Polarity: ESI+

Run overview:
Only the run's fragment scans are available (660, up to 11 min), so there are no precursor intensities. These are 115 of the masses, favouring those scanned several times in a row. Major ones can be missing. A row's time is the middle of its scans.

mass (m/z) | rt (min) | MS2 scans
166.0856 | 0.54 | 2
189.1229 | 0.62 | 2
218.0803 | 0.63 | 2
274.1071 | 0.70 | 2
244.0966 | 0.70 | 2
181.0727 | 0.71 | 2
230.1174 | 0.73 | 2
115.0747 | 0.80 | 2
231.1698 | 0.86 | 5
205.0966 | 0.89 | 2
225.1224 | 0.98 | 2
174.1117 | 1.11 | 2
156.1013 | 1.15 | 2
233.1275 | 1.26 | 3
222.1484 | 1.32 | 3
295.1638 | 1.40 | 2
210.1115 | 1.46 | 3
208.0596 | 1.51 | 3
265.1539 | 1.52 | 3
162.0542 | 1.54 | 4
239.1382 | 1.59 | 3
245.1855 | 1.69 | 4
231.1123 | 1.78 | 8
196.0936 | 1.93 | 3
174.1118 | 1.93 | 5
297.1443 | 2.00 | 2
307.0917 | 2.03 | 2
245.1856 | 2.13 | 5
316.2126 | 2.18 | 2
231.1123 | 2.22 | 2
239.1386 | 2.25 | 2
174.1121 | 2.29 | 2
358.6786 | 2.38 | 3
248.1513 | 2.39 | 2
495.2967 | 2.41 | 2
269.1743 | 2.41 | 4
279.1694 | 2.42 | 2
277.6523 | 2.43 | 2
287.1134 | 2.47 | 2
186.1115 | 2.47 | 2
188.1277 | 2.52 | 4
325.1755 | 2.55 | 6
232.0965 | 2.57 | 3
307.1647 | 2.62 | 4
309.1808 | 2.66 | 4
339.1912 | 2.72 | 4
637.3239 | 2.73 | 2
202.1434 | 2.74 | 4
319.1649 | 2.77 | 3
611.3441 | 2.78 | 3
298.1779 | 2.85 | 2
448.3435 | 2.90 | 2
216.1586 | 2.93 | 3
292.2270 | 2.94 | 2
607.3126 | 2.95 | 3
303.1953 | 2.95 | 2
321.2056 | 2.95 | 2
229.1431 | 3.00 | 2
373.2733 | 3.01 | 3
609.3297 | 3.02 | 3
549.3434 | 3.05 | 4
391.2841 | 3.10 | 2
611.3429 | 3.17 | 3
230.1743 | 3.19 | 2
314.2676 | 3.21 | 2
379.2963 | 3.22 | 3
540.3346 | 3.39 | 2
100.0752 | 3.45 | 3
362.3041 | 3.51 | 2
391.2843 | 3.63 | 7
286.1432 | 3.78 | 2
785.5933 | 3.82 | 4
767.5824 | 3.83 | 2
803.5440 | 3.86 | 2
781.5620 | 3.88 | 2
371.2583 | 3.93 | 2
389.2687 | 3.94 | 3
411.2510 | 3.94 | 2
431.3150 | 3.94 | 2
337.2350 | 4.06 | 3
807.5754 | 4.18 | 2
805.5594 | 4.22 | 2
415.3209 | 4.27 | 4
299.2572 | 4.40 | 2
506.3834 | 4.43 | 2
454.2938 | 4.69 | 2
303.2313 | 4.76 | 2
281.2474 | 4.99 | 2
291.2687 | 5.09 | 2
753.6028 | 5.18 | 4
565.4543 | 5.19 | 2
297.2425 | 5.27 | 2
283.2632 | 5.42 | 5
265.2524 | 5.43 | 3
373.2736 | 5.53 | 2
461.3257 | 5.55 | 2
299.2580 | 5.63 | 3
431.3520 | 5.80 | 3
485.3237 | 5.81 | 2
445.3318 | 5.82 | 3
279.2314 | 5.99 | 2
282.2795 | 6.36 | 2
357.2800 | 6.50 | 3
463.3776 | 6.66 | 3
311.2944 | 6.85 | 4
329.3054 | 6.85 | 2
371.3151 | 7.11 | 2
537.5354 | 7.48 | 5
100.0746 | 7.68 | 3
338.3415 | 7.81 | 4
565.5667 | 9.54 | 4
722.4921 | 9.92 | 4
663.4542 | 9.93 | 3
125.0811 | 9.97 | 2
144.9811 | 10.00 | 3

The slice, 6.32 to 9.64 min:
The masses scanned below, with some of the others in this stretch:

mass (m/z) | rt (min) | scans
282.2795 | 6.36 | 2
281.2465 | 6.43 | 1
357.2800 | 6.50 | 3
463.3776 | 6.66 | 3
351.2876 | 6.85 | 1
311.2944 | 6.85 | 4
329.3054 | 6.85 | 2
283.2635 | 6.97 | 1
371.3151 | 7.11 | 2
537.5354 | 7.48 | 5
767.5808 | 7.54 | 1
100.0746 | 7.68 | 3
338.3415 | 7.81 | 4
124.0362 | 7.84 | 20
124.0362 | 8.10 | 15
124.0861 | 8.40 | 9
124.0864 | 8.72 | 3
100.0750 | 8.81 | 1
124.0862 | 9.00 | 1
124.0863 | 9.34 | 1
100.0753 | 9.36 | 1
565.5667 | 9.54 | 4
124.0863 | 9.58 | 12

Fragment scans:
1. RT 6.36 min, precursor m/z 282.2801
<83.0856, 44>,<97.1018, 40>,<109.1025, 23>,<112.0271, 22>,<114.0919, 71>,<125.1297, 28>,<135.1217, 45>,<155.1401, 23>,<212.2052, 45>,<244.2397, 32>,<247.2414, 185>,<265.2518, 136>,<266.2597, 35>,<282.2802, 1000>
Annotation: The ion is C18H36NO+.
Peak assignments: 83.0856 = C6H11+ | 97.1018 = C7H13+ | 114.0919 = C6H12NO+ | 247.2414 = C18H31+ (loss of H2O + NH3) | 265.2518 = C18H33O+ (loss of NH3) | 282.2802 = C18H36NO+ (precursor)

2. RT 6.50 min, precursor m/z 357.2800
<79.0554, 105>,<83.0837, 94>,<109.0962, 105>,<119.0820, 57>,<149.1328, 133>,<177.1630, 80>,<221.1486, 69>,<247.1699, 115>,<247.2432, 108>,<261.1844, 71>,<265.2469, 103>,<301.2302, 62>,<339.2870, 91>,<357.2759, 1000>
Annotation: Best ion formula, uncertain: C24H37O2+. A better scan would help confirm this.

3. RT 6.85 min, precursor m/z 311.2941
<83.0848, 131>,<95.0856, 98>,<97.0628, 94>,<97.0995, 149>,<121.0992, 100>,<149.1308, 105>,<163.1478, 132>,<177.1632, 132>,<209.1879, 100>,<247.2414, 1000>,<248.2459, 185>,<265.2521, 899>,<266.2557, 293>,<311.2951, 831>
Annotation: Likely formula C20H38O2 ([M+H]+, ion C20H39O2+).
Peak assignments: 83.0848 = C6H11+ | 95.0856 = C7H11+ | 149.1308 = C11H17+ | 163.1478 = C12H19+ | 209.1879 = C14H25O+ | 247.2414 = C18H31+ | 265.2521 = C18H33O+ (loss of C2H6O) | 311.2951 = C20H39O2+ (precursor)

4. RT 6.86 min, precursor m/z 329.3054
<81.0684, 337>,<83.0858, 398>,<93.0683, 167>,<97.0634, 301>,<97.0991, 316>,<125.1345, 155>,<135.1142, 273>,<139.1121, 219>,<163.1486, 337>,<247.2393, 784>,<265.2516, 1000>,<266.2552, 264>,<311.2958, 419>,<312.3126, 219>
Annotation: The ion is C20H41O3+.
Peak assignments: 81.0684 = C6H9+ | 83.0858 = C6H11+ | 93.0683 = C7H9+ | 97.0634 = C6H9O+ | 139.1121 = C9H15O+ | 163.1486 = C12H19+ | 247.2393 = C18H31+ | 265.2516 = C18H33O+

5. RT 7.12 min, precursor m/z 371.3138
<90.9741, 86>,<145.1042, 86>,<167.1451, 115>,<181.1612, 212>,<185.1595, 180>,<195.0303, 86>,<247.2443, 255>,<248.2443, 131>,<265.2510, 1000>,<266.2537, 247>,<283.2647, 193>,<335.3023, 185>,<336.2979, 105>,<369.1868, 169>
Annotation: Best ion formula, uncertain: C22H43O4+. Some main peaks are unassigned, so the spectrum may be mixed.

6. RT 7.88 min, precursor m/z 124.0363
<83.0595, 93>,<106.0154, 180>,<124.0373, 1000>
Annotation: Best ion formula, uncertain: C4H7NNaO2+. A better scan would help confirm this.

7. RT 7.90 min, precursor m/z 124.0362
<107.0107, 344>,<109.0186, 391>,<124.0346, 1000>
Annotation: Best ion formula, uncertain: C4H7NNaO2+. A better scan would help confirm this.

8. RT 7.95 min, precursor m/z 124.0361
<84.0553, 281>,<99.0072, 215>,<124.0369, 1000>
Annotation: Best ion formula, uncertain: C4H7NNaO2+. A better scan would help confirm this.

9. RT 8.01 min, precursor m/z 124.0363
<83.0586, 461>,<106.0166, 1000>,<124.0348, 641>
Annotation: Best ion formula, uncertain: C4H7NNaO2+. A better scan would help confirm this.

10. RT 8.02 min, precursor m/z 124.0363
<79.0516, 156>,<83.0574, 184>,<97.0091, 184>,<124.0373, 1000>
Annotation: Best ion formula, uncertain: C4H7NNaO2+. A better scan would help confirm this.

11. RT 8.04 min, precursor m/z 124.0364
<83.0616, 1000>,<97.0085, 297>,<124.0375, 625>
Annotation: Best ion formula, uncertain: C4H7NNaO2+. A better scan would help confirm this.

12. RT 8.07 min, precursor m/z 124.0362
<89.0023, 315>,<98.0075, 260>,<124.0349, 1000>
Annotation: Best ion formula, uncertain: C4H7NNaO2+. A better scan would help confirm this.

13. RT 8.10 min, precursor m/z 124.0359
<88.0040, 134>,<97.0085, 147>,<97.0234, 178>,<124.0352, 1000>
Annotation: Best ion formula, uncertain: C4H7NNaO2+. A better scan would help confirm this.

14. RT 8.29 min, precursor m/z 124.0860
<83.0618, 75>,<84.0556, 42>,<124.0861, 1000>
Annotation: The ion is C6H10N3+. A better scan would help confirm this.

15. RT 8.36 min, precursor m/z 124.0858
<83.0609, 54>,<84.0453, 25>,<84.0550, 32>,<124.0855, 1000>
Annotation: The ion is C6H10N3+.
Peak assignments: 83.0609 = C4H7N2+ (loss of C2H3N) | 84.0550 = C3H6N3+ (loss of C3H4) | 124.0855 = C6H10N3+ (precursor)

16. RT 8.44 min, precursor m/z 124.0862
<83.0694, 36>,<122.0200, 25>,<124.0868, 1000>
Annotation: The ion is C6H10N3+. A better scan would help confirm this.

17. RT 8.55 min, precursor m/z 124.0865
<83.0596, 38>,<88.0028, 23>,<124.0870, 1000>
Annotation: The ion is C6H10N3+. A better scan would help confirm this.
Peak assignments: 83.0596 = C4H7N2+ (loss of C2H3N) | 124.0870 = C6H10N3+ (precursor)

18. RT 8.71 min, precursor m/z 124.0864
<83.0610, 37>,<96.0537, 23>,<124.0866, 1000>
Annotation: The ion is C6H10N3+. A better scan would help confirm this.
Peak assignments: 83.0610 = C4H7N2+ (loss of C2H3N) | 124.0866 = C6H10N3+ (precursor)

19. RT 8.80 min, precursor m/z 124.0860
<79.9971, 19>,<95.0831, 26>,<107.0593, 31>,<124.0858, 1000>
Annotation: Likely formula C6H9N3 ([M+H]+, ion C6H10N3+).

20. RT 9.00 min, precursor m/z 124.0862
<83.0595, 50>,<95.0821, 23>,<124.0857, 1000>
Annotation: The ion is C6H10N3+. A better scan would help confirm this.
Peak assignments: 83.0595 = C4H7N2+ (loss of C2H3N) | 124.0857 = C6H10N3+ (precursor)

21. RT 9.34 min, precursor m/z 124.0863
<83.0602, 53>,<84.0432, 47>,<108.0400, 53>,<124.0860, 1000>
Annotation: Best ion formula, uncertain: C6H10N3+.

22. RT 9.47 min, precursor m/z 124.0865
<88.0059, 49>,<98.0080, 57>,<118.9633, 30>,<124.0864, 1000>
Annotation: Best ion formula, uncertain: C6H10N3+.

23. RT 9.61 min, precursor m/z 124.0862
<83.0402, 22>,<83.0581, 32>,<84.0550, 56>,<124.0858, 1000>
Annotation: The ion is C6H10N3+.
Peak assignments: 84.0550 = C3H6N3+ (loss of C3H4) | 124.0858 = C6H10N3+ (precursor)

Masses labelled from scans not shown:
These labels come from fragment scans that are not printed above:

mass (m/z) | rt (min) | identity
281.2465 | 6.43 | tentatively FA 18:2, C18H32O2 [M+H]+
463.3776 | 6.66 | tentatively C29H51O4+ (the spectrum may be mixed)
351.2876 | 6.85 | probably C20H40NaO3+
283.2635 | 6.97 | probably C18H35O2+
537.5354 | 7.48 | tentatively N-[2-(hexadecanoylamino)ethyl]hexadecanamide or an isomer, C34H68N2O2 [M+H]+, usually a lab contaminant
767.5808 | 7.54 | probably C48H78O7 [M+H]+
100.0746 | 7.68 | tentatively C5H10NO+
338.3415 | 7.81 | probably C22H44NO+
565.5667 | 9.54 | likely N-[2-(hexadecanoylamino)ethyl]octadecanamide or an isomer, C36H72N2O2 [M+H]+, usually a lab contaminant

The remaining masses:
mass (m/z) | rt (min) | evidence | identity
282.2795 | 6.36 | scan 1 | C18H36NO+
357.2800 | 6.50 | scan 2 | tentatively C24H37O2+
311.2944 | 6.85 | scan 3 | probably C20H38O2 [M+H]+
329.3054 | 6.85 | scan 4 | C20H41O3+
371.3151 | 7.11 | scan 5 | tentatively C22H43O4+ (the spectrum may be mixed)
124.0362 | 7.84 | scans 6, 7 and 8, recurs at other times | tentatively C4H7NNaO2+ (perhaps background, or a peak's tail)
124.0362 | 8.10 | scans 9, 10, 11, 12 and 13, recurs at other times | tentatively C4H7NNaO2+ (perhaps background, or a peak's tail)
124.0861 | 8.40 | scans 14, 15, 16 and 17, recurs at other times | probably C6H10N3+ (perhaps background, or a peak's tail)
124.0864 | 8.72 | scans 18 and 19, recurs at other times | probably C6H9N3 [M+H]+ (perhaps background, or a peak's tail)
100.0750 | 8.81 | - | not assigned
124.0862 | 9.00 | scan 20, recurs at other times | probably C6H10N3+ (perhaps background, or a peak's tail)
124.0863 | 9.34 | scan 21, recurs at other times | tentatively C6H10N3+ (perhaps background, or a peak's tail)
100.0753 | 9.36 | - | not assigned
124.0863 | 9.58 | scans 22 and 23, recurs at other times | tentatively C6H10N3+ (perhaps background, or a peak's tail)